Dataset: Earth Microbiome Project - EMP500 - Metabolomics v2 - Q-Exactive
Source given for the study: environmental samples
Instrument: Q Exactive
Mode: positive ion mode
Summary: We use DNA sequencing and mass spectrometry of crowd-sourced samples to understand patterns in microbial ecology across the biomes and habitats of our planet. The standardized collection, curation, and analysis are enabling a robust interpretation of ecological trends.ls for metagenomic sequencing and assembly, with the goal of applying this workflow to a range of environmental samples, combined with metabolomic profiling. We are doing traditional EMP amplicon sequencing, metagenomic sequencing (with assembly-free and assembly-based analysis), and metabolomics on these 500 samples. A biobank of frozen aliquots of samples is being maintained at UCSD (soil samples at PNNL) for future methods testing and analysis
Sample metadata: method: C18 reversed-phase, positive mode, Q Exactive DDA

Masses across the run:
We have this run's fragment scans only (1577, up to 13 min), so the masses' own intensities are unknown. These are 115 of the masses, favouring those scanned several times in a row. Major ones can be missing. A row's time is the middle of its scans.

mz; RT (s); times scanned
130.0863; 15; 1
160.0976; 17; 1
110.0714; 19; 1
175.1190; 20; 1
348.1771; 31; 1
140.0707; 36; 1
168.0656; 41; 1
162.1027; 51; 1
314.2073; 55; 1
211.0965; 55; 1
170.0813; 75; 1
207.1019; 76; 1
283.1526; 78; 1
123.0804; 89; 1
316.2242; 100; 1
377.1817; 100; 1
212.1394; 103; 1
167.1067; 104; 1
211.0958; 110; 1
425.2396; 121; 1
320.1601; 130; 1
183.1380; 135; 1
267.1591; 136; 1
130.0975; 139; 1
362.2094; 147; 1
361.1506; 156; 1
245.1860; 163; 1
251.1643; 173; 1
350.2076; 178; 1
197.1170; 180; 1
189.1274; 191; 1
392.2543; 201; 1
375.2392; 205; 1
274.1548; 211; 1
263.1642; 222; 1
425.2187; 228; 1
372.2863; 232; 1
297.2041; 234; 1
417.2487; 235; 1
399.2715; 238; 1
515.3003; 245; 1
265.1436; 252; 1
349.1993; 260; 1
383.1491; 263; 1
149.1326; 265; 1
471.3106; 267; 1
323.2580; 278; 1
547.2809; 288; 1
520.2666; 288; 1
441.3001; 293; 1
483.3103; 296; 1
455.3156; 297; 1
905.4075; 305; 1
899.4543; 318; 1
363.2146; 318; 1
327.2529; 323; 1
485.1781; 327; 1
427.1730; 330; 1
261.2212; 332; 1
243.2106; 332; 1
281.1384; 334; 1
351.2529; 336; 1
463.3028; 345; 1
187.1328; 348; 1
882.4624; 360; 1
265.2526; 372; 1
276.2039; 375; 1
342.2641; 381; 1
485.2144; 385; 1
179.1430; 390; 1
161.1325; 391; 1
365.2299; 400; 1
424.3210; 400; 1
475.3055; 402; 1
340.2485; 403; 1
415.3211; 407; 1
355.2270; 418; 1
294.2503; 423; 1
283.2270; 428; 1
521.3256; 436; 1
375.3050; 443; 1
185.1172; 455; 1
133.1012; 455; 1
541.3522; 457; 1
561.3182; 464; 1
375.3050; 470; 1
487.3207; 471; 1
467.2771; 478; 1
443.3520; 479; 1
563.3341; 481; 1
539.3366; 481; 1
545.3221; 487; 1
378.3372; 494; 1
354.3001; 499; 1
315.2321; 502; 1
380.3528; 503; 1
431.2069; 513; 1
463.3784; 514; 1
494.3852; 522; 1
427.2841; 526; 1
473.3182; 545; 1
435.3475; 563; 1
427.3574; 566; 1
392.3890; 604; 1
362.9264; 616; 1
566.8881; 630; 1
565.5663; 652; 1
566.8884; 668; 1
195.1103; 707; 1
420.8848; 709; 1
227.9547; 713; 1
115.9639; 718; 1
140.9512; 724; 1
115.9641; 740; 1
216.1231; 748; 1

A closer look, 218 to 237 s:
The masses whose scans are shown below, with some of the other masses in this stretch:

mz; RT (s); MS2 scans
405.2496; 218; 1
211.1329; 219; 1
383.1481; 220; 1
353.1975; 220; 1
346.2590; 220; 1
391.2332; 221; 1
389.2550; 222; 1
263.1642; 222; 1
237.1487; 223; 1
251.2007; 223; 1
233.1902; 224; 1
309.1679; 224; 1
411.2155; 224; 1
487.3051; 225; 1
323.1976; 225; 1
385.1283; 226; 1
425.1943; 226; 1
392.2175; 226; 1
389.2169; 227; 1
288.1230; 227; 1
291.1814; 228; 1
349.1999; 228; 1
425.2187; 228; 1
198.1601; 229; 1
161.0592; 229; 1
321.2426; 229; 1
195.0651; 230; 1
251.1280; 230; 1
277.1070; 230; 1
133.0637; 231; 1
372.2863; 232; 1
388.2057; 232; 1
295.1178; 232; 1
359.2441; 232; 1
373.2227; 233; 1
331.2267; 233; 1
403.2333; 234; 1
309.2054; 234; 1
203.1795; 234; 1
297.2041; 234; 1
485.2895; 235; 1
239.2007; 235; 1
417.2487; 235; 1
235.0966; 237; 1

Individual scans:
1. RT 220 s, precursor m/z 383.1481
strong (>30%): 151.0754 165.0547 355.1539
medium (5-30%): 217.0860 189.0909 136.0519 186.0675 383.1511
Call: The ion is C22H23O6+. Confidence 0.99.
Fragment ions: 136.0519: C8H8O2+•; 151.0754: C9H11O2+; 165.0547: C9H9O3+; 189.0909: C12H13O2+; 217.0860: C13H13O3+; 355.1539: C21H23O5+; 383.1511: precursor

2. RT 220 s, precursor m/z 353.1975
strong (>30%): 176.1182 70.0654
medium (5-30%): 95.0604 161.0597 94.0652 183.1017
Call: C20H25N4O2+; most likely C20H24N4O2 as [M+H]+. No structure assigned. Confidence 0.85.
Fragment ions: 70.0654: C4H8N+; 94.0652: C6H8N+; 95.0604: C5H7N2+; 161.0597: C10H9O2+; 176.1182: C10H14N3+

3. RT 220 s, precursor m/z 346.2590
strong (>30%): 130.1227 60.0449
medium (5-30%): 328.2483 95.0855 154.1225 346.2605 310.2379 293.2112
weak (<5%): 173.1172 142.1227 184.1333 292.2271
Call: C18H36NO5+; most likely C18H35NO5 as [M+H]+. No structure assigned. Confidence 0.90. Likely class: Fatty Acyls. This scan alone may not settle the call.
Fragment ions: 60.0449: C2H6NO+; 95.0855: C7H11+; 130.1227: C7H16NO+; 142.1227: C8H16NO+; 154.1225: C9H16NO+; 173.1172: C9H17O3+; 184.1333: C10H18NO2+; 292.2271: C18H30NO2+; 293.2112: C18H29O3+; 310.2379: C18H32NO3+; 328.2483: C18H34NO4+; 346.2605: precursor

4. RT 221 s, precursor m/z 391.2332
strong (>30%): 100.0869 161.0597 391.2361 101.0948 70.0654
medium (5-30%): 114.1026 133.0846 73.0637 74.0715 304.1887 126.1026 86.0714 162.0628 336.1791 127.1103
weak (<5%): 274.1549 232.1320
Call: Ion formula probably C20H31N4O4+. This ion alone may not settle the call. Confidence 0.57.
Fragment ions: 70.0654: C4H8N+; 86.0714: C3H8N3+; 100.0869: C4H10N3+; 114.1026: C5H12N3+; 126.1026: C6H12N3+; 161.0597: C10H9O2+; 274.1549: C15H20N3O2+; 391.2361: precursor

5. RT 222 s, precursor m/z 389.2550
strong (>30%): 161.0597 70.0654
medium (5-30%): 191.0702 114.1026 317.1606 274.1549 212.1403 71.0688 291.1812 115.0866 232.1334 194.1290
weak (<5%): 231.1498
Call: Ion formula probably C21H33N4O3+. This scan alone may not settle the call. Confidence 0.71.
Structure candidates for C21H32N4O3 [M+H]+, most likely first: 0.27 COc1ccc(C=CC(=O)NCCCCNC(=N)NCC=C(C)C)cc1OC; 0.11 COc1ccc(C=CC(=O)NCCCCN=CNNCC=C(C)C)cc1OC; 0.62 something else
Fragment ions: 70.0654: C4H8N+; 114.1026: C5H12N3+; 115.0866: C5H11N2O+; 161.0597: C10H9O2+; 191.0702: C11H11O3+; 194.1290: C10H16N3O+; 231.1498: C14H19N2O+; 232.1334: C14H18NO2+; 274.1549: C15H20N3O2+; 291.1812: C15H23N4O2+; 317.1606: C16H21N4O3+

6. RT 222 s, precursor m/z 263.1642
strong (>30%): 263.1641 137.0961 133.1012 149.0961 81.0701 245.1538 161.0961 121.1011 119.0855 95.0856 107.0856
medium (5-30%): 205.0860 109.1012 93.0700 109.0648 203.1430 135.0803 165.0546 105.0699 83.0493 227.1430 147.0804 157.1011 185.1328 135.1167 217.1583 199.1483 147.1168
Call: Level 3: related to the [M+H]+ ion of Isopetasol, CC(C)=C1CC2(C)C(=CC1=O)CCC(O)C2C, with +CO (+27.9949 Da). That gives C16H22O3 ([M+H]+). The link is tentative.
Fragment ions: 81.0701: C6H9+; 83.0493: C5H7O+; 93.0700: C7H9+; 95.0856: C7H11+; 105.0699: C8H9+; 107.0856: C8H11+; 109.0648: C7H9O+; 109.1012: C8H13+; 119.0855: C9H11+; 135.0803: C9H11O+; 137.0961: C9H13O+; 147.0804: C10H11O+; 147.1168: C11H15+; 149.0961: C10H13O+; 157.1011: C12H13+; 161.0961: C11H13O+; 199.1483: C15H19+; 203.1430: C14H19O+; 217.1583: C15H21O+; 227.1430: C16H19O+; 245.1538: C16H21O2+; 263.1641: precursor

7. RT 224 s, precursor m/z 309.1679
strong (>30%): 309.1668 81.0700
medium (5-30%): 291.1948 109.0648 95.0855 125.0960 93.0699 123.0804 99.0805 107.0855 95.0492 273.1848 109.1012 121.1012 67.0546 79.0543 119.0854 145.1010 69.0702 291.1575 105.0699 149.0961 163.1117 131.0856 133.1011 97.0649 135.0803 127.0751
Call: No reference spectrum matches. No formula scored well. Precursor loses H2O to 291.1575. Fragments with one fitting formula: 163.1117 C11H15O+, 149.0961 C10H13O+, 145.1010 C11H13+, 135.0803 C9H11O+, 131.0856 C10H11+, 127.0751 C7H11O2+, 125.0960 C8H13O+, 123.0804 C8H11O+, 119.0854 C9H11+, 109.1012 C8H13+, 109.0648 C7H9O+, 107.0855 C8H11+, 105.0699 C8H9+, 99.0805 C6H11O+, 97.0649 C6H9O+, 95.0855 C7H11+, 95.0492 C6H7O+, 93.0699 C7H9+, 81.0700 C6H9+, 79.0543 C6H7+, 69.0702 C5H9+, 67.0546 C5H7+.

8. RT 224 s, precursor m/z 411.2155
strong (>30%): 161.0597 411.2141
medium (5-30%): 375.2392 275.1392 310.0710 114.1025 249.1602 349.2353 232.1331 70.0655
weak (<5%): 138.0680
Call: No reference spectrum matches. Ranked ion formulas (unconfirmed): C20H32ClN4O3+, score 0.10. Precursor loses HCl to 375.2392. Fragments with one fitting formula: 114.1025 C5H12N3+, 70.0655 C4H8N+.

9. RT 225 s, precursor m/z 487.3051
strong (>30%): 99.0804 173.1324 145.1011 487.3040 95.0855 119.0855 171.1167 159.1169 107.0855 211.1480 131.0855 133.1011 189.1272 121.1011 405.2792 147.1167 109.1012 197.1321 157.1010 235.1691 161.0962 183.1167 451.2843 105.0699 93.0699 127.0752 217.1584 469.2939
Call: Ion formula probably C29H43O6+. Confidence 0.74.
Fragment ions: 93.0699: C7H9+; 95.0855: C7H11+; 99.0804: C6H11O+; 105.0699: C8H9+; 107.0855: C8H11+; 109.1012: C8H13+; 119.0855: C9H11+; 127.0752: C7H11O2+; 131.0855: C10H11+; 145.1011: C11H13+; 147.1167: C11H15+; 157.1010: C12H13+; 159.1169: C12H15+; 161.0962: C11H13O+; 171.1167: C13H15+; 173.1324: C13H17+; 183.1167: C14H15+; 189.1272: C13H17O+; 197.1321: C15H17+; 211.1480: C16H19+; 217.1584: C15H21O+; 235.1691: C15H23O2+; 405.2792: C28H37O2+; 451.2843: C29H39O4+; 469.2939: C29H41O5+; 487.3040: precursor

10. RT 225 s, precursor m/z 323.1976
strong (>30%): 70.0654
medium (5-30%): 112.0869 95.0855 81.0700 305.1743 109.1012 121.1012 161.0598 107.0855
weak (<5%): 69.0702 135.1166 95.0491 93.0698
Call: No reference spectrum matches. No formula scored well. Fragments with one fitting formula: 112.0869 C5H10N3+, 109.1012 C8H13+, 107.0855 C8H11+, 95.0855 C7H11+, 81.0700 C6H9+, 70.0654 C4H8N+.

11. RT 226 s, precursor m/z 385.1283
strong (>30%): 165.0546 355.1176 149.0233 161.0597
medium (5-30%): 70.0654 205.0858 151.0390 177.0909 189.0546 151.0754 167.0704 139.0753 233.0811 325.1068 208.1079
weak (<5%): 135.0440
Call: Formula C21H20O7 ([M+H]+), rings plus double bonds: 12. No structure assigned.
Fragment ions: 135.0440: C8H7O2+; 139.0753: C8H11O2+; 149.0233: C8H5O3+; 151.0390: C8H7O3+; 151.0754: C9H11O2+; 161.0597: C10H9O2+; 165.0546: C9H9O3+; 167.0704: C9H11O3+; 177.0909: C11H13O2+; 189.0546: C11H9O3+; 205.0858: C12H13O3+; 233.0811: C13H13O4+; 325.1068: C19H17O5+; 355.1176: C20H19O6+

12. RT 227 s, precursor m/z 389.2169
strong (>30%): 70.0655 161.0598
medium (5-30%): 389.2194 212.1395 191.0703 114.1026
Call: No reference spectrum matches. No formula scored well. Fragments with one fitting formula: 114.1026 C5H12N3+, 70.0655 C4H8N+.

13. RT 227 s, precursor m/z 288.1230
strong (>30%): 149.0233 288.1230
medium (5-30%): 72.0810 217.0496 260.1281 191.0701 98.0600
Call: The ion is C16H18NO4+. Confidence 1.00.
Fragment ions: 72.0810: C4H10N+; 98.0600: C5H8NO+; 149.0233: C8H5O3+; 191.0701: C11H11O3+; 217.0496: C12H9O4+; 260.1281: C15H18NO3+; 288.1230: precursor

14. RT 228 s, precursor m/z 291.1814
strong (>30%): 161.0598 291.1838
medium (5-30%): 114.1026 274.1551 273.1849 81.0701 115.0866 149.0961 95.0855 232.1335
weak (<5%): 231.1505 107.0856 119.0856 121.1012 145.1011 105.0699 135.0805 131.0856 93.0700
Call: The ion is C15H23N4O2+. Confidence 1.00. Likely class: Cinnamic acids and derivatives.
Fragment ions: 81.0701: C6H9+; 93.0700: C7H9+; 95.0855: C7H11+; 105.0699: C8H9+; 107.0856: C8H11+; 114.1026: C5H12N3+; 115.0866: C5H11N2O+; 119.0856: C9H11+; 131.0856: C10H11+; 135.0805: C9H11O+; 145.1011: C11H13+; 149.0961: C10H13O+; 161.0598: C10H9O2+; 232.1335: C14H18NO2+; 274.1551: C15H20N3O2+; 291.1838: precursor

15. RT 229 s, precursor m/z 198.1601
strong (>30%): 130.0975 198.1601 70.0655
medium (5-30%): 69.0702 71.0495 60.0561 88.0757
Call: C10H20N3O+; most likely C10H19N3O as [M+H]+. No structure assigned. Confidence 0.90.
Fragment ions: 69.0702: C5H9+; 70.0655: C4H8N+; 71.0495: C4H7O+; 88.0757: C4H10NO+; 130.0975: C5H12N3O+; 198.1601: precursor

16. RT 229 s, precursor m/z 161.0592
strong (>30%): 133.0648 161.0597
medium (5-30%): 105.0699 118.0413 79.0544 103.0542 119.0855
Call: The ion is C10H9O2+. Confidence 0.99.
Fragment ions: 79.0544: C6H7+; 103.0542: C8H7+; 105.0699: C8H9+; 118.0413: C8H6O+•; 133.0648: C9H9O+; 161.0597: precursor

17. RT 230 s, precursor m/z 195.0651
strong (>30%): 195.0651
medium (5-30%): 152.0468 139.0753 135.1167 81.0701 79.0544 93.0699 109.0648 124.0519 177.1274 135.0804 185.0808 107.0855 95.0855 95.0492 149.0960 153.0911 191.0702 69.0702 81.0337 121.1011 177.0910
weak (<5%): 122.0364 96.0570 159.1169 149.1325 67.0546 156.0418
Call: [M+H-H2O]+ of C10H12O5; probably 3,4,5-Trimethoxybenzoic acid, COc1cc(C(=O)O)cc(OC)c1OC or a near isomer. Confidence 0.87.
Structure candidates for C10H12O5 [M+H-H2O]+, most likely first: 0.23 3,4,5-Trimethoxybenzoic acid, COc1cc(C(=O)O)cc(OC)c1OC; 0.77 something else
Fragment ions: 67.0546: C5H7+; 79.0544: C6H7+; 81.0337: C5H5O+; 81.0701: C6H9+; 93.0699: C7H9+; 95.0492: C6H7O+; 95.0855: C7H11+; 107.0855: C8H11+; 109.0648: C7H9O+; 122.0364: C7H6O2+•; 124.0519: C7H8O2+•; 139.0753: C8H11O2+; 152.0468: C8H8O3+•; 156.0418: C7H8O4+•; 195.0651: precursor

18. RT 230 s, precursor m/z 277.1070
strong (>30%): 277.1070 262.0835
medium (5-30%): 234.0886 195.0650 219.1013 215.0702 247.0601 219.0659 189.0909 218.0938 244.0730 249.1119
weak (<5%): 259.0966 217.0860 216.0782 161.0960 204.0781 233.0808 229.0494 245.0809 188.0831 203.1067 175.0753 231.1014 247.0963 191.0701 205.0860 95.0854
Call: The ion is C15H17O5+. Confidence 1.00.
Fragment ions: 95.0854: C7H11+; 161.0960: C11H13O+; 175.0753: C11H11O2+; 189.0909: C12H13O2+; 191.0701: C11H11O3+; 195.0650: C10H11O4+; 203.1067: C13H15O2+; 205.0860: C12H13O3+; 215.0702: C13H11O3+; 216.0782: C13H12O3+•; 217.0860: C13H13O3+; 218.0938: C13H14O3+•; 219.0659: C12H11O4+; 219.1013: C13H15O3+; 229.0494: C13H9O4+; 231.1014: C14H15O3+; 233.0808: C13H13O4+; 234.0886: C13H14O4+•; 244.0730: C14H12O4+•; 245.0809: C14H13O4+; 247.0601: C13H11O5+; 247.0963: C14H15O4+; 249.1119: C14H17O4+; 259.0966: C15H15O4+; 262.0835: C14H14O5+•; 277.1070: precursor

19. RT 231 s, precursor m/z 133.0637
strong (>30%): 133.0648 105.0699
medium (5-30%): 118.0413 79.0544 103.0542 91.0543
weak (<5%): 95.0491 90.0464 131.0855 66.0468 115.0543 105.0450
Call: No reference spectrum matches. No formula scored well. Precursor loses CO to 105.0699, CH2O to 103.0542, C2H2O to 91.0543. Fragments with one fitting formula: 105.0699 C8H9+, 103.0542 C8H7+, 95.0491 C6H7O+, 91.0543 C7H7+, 79.0544 C6H7+.

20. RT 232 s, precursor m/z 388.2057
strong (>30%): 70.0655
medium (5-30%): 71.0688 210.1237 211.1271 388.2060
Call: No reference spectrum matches. Ranked ion formulas (unconfirmed): C21H30N3O2S+, score 0.15. Fragments with one fitting formula: 70.0655 C4H8N+.

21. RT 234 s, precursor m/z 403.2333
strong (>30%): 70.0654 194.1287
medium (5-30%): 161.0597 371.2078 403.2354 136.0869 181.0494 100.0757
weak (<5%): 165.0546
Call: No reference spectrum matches. No formula scored well. Precursor loses CH4O to 371.2078. Fragments with one fitting formula: 136.0869 C7H10N3+, 100.0757 C5H10NO+, 70.0654 C4H8N+.

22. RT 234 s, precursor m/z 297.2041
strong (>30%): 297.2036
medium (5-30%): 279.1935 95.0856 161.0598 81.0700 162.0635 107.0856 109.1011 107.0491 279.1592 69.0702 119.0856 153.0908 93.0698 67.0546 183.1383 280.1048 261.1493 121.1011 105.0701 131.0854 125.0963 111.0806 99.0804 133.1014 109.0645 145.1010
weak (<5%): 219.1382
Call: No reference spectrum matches. Ranked ion formulas (unconfirmed): C15H30NaO4+, score 0.18. Precursor loses H2O to 279.1935. Fragments with one fitting formula: 109.1011 C8H13+, 109.0645 C7H9O+, 107.0856 C8H11+, 107.0491 C7H7O+, 99.0804 C6H11O+, 95.0856 C7H11+, 93.0698 C7H9+, 81.0700 C6H9+, 69.0702 C5H9+, 67.0546 C5H7+.

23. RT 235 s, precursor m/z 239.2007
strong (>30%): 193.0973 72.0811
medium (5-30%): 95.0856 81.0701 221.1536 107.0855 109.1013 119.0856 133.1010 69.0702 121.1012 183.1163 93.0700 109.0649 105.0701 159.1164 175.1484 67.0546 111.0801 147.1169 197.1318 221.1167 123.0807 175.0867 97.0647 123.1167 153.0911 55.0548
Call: The ion is C15H27O2+. Confidence 0.98.
Fragment ions: 55.0548: C4H7+; 67.0546: C5H7+; 69.0702: C5H9+; 81.0701: C6H9+; 93.0700: C7H9+; 95.0856: C7H11+; 97.0647: C6H9O+; 105.0701: C8H9+; 107.0855: C8H11+; 109.0649: C7H9O+; 109.1013: C8H13+; 111.0801: C7H11O+; 119.0856: C9H11+; 123.0807: C8H11O+; 123.1167: C9H15+; 153.0911: C9H13O2+; 159.1164: C12H15+; 175.1484: C13H19+

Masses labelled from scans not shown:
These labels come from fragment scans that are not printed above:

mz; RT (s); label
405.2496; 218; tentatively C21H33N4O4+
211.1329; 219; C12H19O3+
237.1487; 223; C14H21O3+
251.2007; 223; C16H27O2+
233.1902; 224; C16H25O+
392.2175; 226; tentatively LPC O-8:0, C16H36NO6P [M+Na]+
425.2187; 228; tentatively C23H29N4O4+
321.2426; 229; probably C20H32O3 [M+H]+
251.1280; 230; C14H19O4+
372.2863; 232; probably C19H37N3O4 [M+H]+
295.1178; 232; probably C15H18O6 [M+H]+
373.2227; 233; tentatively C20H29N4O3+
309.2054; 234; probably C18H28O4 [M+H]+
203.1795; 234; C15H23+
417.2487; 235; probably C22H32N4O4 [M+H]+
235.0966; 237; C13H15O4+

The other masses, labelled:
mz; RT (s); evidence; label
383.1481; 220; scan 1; C22H23O6+
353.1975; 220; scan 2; probably C20H24N4O2 [M+H]+
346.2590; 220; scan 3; probably C18H35NO5 [M+H]+
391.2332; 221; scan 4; tentatively C20H31N4O4+
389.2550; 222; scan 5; tentatively C21H33N4O3+
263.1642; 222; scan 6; probably C16H22O3 [M+H]+
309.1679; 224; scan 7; unknown
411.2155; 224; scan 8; unknown
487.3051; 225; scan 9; tentatively C29H43O6+
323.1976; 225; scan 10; unknown
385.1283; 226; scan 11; probably C21H20O7 [M+H]+
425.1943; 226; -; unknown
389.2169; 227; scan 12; unknown
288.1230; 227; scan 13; C16H18NO4+
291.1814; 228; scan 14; C15H23N4O2+
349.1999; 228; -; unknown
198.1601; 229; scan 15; probably C10H19N3O [M+H]+
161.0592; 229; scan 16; C10H9O2+
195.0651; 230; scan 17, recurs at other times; likely 3,4,5-Trimethoxybenzoic acid or an isomer, C10H12O5 [M+H-H2O]+ (perhaps background, or a peak's tail)
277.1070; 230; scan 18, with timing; probably [M+H-H2O]+ of the molecule that gives 295.1178 (C15H18O6)
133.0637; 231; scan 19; unknown
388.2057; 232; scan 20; unknown
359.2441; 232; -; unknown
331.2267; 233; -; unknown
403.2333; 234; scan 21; unknown
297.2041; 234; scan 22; unknown
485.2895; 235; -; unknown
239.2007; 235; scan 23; C15H27O2+

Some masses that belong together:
- At 232 s, 2 masses probably come from one molecule, C15H18O6: 295.1178 [M+H]+ and 277.1070 [M+H-H2O]+.